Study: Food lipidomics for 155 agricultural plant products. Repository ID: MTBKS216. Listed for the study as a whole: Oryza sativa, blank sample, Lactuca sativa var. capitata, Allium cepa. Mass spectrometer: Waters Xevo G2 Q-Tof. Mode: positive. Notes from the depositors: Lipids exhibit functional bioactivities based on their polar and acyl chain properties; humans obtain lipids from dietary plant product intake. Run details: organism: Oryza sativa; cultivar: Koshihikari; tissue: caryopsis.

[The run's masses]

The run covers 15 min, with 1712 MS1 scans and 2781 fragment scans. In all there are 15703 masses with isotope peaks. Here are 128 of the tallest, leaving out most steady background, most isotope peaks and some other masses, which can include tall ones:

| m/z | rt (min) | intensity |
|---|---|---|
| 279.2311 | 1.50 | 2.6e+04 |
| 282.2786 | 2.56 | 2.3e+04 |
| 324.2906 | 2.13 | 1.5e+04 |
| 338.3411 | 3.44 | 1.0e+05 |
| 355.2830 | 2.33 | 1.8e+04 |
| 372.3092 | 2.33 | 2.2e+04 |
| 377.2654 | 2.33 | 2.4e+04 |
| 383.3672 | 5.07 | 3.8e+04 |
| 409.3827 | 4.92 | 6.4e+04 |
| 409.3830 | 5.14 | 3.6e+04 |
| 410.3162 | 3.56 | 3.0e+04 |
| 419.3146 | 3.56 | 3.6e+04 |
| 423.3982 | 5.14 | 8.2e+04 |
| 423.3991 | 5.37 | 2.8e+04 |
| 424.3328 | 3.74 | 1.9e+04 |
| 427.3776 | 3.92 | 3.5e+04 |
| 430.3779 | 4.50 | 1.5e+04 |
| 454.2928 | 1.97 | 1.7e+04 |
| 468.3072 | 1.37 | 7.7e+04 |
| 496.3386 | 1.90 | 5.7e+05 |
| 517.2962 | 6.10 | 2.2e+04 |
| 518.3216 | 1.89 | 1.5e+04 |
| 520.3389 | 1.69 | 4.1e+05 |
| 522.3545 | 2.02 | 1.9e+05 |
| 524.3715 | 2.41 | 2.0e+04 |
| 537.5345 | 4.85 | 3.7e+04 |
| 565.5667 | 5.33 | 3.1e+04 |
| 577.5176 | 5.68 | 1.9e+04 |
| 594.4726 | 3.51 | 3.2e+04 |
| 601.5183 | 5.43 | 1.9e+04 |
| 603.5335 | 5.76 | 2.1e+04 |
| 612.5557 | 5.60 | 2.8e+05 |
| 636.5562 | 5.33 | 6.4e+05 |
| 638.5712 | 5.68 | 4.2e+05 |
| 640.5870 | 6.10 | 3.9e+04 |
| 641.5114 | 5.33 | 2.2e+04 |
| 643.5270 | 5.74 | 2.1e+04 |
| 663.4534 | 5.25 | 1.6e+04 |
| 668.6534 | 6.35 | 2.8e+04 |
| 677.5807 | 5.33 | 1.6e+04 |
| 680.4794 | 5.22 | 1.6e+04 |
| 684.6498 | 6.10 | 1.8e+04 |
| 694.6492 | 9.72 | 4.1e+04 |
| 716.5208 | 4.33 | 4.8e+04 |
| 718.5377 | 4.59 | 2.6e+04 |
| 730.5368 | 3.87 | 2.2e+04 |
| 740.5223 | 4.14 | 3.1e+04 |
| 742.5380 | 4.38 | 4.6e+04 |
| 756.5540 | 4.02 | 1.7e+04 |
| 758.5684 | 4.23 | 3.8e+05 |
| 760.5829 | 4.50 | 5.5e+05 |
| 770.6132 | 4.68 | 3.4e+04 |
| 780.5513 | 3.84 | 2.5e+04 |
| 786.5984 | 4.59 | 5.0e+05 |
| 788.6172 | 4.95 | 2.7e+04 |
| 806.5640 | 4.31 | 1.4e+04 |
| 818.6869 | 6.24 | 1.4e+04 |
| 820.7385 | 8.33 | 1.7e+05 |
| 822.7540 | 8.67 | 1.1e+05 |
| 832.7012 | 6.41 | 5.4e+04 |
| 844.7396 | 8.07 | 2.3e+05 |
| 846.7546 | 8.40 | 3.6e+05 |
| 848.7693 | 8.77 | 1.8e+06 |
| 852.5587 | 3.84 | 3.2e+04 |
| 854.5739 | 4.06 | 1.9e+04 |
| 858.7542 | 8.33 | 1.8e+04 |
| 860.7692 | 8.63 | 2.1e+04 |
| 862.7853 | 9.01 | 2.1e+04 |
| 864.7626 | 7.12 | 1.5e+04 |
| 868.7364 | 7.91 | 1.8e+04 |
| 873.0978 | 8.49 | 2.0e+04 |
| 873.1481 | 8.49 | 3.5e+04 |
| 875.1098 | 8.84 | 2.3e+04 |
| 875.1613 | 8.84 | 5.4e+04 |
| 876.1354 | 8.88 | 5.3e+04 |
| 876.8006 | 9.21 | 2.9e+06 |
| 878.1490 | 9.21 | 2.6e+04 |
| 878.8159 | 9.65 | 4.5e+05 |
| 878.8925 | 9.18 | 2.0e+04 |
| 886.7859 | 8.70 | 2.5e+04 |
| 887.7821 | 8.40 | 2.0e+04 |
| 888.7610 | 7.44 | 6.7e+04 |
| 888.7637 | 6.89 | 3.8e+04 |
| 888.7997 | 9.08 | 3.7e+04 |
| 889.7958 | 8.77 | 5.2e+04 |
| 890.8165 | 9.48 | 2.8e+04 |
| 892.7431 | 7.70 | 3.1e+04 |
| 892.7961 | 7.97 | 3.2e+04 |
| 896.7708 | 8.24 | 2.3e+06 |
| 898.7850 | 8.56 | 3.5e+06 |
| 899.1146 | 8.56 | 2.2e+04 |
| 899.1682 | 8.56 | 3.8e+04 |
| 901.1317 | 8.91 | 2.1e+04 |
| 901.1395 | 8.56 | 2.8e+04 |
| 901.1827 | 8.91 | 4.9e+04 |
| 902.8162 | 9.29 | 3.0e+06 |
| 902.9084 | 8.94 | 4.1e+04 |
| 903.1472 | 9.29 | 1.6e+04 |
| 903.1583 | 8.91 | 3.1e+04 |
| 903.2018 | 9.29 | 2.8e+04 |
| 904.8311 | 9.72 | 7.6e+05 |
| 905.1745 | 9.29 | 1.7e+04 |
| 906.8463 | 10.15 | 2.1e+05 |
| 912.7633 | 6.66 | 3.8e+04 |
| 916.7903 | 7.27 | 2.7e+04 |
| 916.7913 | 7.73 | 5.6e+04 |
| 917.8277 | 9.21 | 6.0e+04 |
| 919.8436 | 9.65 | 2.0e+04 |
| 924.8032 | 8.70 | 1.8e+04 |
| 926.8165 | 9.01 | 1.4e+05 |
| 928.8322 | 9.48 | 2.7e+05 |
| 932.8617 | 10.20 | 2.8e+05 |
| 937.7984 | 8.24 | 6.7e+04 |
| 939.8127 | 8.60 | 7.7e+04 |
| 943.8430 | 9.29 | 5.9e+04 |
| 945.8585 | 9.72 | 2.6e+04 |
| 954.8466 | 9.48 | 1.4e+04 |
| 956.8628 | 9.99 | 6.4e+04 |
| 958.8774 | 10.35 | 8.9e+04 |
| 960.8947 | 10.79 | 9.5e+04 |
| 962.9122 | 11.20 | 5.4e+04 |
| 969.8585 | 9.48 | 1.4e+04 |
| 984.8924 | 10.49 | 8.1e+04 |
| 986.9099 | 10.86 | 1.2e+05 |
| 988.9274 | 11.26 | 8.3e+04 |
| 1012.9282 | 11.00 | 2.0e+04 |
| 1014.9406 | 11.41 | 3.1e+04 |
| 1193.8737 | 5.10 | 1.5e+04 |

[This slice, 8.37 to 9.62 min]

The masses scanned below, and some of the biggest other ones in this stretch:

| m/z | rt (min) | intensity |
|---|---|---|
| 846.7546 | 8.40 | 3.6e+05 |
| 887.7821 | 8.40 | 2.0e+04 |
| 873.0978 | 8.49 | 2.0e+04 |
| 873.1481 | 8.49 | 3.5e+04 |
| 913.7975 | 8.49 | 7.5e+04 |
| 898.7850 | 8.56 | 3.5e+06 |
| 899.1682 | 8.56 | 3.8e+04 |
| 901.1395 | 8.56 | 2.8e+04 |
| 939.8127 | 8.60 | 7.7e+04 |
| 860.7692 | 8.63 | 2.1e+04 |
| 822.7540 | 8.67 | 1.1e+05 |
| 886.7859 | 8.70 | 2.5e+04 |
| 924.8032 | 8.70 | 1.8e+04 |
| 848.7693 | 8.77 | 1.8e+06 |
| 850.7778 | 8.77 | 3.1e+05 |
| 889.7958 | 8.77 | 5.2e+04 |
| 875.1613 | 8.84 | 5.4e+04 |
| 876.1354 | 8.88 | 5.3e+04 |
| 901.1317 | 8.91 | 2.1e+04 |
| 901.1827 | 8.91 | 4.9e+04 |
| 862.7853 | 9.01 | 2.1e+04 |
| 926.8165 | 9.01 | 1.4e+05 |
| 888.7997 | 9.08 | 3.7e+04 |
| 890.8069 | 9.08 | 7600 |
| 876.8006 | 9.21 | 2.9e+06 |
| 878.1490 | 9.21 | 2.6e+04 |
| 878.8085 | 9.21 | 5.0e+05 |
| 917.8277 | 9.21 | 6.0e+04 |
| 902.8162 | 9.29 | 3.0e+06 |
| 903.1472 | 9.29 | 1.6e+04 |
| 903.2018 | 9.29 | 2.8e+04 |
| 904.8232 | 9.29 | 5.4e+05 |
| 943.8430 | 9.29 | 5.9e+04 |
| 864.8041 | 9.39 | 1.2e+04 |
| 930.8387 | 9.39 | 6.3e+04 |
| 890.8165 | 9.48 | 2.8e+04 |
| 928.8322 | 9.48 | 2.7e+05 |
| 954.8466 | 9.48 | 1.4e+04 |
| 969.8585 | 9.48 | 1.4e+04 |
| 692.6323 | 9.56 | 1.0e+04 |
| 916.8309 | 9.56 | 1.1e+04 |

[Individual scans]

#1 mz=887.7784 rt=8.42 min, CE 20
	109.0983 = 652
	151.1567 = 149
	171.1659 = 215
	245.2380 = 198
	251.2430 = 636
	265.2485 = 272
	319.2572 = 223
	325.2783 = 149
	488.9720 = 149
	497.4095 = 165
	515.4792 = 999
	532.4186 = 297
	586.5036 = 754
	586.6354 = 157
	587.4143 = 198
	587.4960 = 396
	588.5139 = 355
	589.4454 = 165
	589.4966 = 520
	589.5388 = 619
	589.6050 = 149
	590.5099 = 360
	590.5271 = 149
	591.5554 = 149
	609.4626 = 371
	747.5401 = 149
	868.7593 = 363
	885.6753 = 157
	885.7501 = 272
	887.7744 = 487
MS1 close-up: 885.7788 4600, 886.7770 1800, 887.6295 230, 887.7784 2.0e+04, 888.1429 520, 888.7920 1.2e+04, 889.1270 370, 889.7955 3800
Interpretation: Ion formula C55H103N2O6+; adduct and structure open. This ion alone may not settle the call.

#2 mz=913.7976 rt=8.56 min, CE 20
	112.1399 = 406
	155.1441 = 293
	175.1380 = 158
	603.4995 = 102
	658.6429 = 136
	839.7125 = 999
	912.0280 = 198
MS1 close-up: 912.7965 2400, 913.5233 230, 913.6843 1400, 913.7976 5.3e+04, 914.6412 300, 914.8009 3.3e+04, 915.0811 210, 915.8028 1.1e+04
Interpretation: Ion formula C57H105N2O6+; adduct and structure open. This ion alone may not settle the call.
Peak assignments:
  m/z 839.7125 C54H95O6+ (loss of C3H10N2)
  m/z 658.6429 C48H82+•
  m/z 603.4995 C38H67O5+

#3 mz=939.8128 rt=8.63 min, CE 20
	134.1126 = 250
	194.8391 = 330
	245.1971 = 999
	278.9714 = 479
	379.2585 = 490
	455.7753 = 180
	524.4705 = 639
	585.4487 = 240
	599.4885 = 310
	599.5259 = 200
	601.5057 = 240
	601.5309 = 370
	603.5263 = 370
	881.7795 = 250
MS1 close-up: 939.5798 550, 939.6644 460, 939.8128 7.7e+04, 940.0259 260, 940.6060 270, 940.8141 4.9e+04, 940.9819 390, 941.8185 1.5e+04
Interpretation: Ion formula C59H107N2O6+; adduct and structure open. This ion alone may not settle the call.
Peak assignments:
  m/z 881.7795 C57H103NO5+•
  m/z 601.5309 C38H69N2O3+
  m/z 601.5057 C38H67NO4+•
  m/z 599.5259 C36H71O6+
  m/z 599.4885 C38H65NO4+•
  m/z 585.4487 C37H61O5+
  m/z 524.4705 C35H60N2O+•
  m/z 379.2585 C21H35N2O4+

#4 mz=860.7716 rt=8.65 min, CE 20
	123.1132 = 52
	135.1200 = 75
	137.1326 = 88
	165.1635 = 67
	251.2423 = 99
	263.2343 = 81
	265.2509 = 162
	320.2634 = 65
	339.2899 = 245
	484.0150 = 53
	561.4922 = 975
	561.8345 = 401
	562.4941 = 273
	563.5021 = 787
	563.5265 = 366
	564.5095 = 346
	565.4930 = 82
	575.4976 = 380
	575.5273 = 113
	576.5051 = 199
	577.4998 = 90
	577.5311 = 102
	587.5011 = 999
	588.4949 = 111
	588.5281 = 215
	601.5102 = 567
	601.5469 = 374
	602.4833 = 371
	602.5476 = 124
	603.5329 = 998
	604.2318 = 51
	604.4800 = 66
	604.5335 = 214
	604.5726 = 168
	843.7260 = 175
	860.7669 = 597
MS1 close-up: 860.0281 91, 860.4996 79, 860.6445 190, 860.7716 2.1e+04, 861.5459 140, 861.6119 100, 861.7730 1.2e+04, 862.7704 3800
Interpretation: Ion formula C54H102NO6+; adduct and structure open. This scan alone may not settle the call.

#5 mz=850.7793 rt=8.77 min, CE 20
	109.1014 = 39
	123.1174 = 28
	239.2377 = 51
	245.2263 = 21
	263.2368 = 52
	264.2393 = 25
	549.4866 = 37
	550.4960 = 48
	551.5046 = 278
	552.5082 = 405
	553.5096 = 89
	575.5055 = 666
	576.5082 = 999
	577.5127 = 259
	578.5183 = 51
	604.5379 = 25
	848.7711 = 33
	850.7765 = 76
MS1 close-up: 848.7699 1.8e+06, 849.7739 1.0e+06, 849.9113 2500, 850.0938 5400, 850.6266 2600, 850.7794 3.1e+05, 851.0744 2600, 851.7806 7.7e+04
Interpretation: Best ion formula, uncertain: C53H102NO6+.

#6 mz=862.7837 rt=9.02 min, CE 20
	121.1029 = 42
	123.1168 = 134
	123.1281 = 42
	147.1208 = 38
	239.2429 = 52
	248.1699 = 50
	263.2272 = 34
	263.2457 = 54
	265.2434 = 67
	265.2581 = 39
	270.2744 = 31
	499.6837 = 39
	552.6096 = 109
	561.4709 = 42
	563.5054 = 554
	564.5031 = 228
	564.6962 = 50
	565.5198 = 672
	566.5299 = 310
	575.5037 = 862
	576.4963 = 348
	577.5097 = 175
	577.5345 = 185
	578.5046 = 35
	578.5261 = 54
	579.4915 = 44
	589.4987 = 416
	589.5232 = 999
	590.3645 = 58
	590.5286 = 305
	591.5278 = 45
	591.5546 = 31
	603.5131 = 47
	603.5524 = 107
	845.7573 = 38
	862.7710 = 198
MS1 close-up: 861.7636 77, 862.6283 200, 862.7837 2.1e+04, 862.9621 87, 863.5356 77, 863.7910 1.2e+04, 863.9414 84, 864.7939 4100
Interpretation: Ion formula C54H104NO6+; adduct and structure open.
Peak assignments:
  m/z 576.4963 C36H66NO4+
  m/z 575.5037 C37H67O4+
  m/z 565.5198 C36H69O4+
  m/z 563.5054 C36H67O4+
  m/z 552.6096 C37H78NO+
  m/z 123.1168 C9H15+

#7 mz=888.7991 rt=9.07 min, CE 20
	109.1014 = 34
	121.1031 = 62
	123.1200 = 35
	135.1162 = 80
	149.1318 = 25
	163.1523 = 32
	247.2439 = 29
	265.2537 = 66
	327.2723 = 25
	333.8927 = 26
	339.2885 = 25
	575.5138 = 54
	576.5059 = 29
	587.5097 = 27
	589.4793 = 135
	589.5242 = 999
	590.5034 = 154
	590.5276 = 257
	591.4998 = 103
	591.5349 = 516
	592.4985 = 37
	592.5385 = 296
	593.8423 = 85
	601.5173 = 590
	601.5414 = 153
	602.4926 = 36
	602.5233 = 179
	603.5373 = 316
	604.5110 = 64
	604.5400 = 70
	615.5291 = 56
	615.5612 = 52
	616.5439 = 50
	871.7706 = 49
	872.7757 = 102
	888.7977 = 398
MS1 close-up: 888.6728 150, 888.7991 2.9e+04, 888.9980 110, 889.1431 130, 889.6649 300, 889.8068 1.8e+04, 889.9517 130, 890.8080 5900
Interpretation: Ion formula C56H106NO6+; adduct and structure open.

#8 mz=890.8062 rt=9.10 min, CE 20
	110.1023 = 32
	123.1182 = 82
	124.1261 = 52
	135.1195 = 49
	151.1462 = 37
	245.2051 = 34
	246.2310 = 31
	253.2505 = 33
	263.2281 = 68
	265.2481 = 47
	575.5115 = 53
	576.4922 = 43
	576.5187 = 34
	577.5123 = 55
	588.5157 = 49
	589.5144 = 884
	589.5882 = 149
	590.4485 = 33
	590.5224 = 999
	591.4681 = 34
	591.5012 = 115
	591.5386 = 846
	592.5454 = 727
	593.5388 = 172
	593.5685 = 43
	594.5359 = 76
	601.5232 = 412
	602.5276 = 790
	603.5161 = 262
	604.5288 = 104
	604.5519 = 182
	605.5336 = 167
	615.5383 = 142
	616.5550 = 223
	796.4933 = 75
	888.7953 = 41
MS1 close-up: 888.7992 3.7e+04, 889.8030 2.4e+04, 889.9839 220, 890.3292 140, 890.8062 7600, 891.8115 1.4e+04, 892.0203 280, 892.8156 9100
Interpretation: Ion formula C56H106NO6+; adduct and structure open. The selected precursor is its M+2 isotope peak.

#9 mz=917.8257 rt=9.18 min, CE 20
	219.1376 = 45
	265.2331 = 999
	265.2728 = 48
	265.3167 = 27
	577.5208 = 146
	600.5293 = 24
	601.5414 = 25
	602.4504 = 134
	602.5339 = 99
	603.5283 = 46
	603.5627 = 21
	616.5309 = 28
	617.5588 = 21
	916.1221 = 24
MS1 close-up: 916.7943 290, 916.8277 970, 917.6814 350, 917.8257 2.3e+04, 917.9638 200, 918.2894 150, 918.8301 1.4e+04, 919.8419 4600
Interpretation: Ion formula C57H109N2O6+; adduct and structure open. This ion alone may not settle the call. Some main peaks are unassigned, so the spectrum may be mixed.

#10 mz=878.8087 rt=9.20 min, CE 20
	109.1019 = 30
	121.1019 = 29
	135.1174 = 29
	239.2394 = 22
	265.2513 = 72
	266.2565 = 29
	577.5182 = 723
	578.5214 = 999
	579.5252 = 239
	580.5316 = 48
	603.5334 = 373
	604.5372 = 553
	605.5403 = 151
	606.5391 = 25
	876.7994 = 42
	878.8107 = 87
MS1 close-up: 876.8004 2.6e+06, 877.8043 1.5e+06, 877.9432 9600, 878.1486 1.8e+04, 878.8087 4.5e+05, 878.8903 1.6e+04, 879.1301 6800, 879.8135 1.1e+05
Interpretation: Ion formula C55H106NO6+; adduct and structure open. The selected precursor is its M+2 isotope peak.

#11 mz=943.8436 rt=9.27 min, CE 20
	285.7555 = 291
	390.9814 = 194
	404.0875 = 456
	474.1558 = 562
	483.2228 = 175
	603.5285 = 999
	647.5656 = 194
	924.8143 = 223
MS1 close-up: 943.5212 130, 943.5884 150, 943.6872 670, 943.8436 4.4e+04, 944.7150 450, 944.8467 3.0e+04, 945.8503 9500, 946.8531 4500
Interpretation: Ion formula C59H111N2O6+; adduct and structure open. This ion alone may not settle the call.

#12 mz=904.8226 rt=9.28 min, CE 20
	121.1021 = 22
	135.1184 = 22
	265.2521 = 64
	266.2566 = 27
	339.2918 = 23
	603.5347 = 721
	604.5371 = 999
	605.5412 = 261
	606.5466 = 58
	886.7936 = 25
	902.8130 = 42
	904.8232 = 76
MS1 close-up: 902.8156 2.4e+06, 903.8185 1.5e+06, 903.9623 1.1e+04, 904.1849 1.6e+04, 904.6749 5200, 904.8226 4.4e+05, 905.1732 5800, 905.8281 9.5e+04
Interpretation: Ion formula C57H108NO6+; adduct and structure open. The selected precursor is its M+2 isotope peak.

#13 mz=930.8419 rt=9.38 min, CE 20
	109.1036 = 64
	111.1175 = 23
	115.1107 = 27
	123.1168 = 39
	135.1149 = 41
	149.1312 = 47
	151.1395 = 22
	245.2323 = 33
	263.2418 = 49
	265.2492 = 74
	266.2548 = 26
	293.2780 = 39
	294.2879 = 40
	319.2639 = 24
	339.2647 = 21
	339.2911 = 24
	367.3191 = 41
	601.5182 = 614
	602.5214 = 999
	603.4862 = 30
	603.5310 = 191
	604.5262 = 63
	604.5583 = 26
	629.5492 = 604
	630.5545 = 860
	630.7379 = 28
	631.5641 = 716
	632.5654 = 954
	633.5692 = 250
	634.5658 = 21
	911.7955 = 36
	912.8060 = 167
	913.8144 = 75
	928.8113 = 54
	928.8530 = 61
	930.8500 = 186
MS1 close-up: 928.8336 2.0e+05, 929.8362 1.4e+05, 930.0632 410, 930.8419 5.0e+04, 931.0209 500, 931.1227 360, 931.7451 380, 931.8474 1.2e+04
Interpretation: Ion formula C59H110NO6+; adduct and structure open. The selected precursor is its M+2 isotope peak.

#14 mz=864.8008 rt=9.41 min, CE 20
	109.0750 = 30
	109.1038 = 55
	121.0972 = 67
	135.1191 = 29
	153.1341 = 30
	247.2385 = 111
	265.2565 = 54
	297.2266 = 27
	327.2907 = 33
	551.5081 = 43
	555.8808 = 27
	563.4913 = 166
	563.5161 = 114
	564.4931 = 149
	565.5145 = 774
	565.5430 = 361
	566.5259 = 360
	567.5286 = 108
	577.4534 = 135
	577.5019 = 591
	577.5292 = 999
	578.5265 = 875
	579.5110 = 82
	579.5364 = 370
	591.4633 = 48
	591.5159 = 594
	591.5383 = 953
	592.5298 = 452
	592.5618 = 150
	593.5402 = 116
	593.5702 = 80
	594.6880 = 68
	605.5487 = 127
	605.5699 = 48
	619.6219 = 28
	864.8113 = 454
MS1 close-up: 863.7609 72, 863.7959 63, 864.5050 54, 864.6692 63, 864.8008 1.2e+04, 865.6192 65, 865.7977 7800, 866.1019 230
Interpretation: Best ion formula, uncertain: C54H106NO6+. This scan alone may not settle the call.

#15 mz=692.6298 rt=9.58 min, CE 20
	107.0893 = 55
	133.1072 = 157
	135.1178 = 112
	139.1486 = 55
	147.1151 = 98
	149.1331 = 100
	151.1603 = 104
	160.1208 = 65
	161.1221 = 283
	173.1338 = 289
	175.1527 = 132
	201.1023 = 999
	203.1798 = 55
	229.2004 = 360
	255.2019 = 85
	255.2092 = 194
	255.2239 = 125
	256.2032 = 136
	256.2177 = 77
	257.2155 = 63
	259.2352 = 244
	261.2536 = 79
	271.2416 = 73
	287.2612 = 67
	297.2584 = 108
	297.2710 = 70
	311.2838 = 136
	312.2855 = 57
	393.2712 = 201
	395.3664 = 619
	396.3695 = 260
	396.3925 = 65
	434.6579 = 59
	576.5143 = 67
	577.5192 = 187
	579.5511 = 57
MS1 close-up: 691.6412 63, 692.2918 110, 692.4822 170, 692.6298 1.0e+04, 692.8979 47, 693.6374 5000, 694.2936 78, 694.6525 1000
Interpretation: Best ion formula, uncertain: C47H82NO2+. This scan alone may not settle the call. Some main peaks are unassigned, so the spectrum may be mixed.

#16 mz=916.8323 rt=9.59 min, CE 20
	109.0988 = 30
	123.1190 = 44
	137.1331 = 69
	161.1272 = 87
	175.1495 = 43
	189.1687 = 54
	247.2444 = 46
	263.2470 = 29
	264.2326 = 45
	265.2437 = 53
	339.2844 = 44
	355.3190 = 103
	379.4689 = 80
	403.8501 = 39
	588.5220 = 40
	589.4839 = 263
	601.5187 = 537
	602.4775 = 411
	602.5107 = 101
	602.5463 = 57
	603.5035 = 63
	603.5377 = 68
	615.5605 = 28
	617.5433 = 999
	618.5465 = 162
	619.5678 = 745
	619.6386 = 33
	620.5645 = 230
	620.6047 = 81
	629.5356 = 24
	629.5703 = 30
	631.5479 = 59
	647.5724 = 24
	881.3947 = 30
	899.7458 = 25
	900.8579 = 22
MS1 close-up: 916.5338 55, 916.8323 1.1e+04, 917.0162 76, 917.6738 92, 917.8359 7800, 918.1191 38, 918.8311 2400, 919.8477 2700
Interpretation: Ion formula C58H110NO6+; adduct and structure open. Class: Glycerolipids.
Peak assignments:
  m/z 620.5645 C39H74NO4+
  m/z 619.5678 C40H75O4+
  m/z 603.5377 C39H71O4+
  m/z 601.5187 C39H69O4+
  m/z 589.4839 C37H65O5+
  m/z 588.5220 C34H70NO6+
  m/z 355.3190 C22H43O3+
  m/z 264.2326 C17H30NO+
  m/z 137.1331 C10H17+

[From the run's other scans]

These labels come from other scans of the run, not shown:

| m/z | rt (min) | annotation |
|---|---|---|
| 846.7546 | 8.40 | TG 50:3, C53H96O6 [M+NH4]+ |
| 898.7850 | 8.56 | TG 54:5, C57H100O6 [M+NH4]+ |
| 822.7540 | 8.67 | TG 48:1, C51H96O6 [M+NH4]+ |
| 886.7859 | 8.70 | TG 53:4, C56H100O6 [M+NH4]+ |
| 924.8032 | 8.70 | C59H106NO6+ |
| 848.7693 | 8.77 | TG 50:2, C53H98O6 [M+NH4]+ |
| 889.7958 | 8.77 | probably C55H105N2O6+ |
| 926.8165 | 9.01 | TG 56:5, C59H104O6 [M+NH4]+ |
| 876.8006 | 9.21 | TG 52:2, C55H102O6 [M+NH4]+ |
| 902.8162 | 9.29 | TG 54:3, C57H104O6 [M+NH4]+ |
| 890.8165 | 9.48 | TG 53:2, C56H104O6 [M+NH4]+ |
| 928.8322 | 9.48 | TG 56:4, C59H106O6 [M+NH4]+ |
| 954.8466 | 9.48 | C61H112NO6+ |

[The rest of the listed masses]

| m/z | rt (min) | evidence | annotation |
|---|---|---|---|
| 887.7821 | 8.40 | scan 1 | probably C55H103N2O6+ |
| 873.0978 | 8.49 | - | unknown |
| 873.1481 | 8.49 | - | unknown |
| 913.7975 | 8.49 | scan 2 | probably C57H105N2O6+ |
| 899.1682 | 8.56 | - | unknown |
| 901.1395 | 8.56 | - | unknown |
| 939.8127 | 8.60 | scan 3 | probably C59H107N2O6+ |
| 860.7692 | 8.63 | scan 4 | probably C54H102NO6+ |
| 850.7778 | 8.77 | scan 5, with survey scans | probably an isotope peak of 848.7693 |
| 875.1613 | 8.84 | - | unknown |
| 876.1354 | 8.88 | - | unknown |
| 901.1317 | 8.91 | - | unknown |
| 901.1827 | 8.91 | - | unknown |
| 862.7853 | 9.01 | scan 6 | C54H104NO6+ |
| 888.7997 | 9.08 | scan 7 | probably C56H106NO6+ |
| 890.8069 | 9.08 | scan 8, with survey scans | probably an isotope peak of 888.7997 |
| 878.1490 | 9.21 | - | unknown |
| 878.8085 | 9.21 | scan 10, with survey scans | probably an isotope peak of 876.8006 |
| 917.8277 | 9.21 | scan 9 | probably C57H109N2O6+ (the spectrum may be mixed) |
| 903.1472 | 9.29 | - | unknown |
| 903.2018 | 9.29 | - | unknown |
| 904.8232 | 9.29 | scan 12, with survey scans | probably an isotope peak of 902.8162 |
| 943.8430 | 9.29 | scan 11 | probably C59H111N2O6+ |
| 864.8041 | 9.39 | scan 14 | tentatively C54H106NO6+ |
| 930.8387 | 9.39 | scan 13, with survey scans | probably an isotope peak of 928.8322 |
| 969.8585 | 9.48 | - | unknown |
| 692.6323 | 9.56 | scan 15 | tentatively C47H82NO2+ (the spectrum may be mixed) |
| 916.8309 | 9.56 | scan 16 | C58H110NO6+ |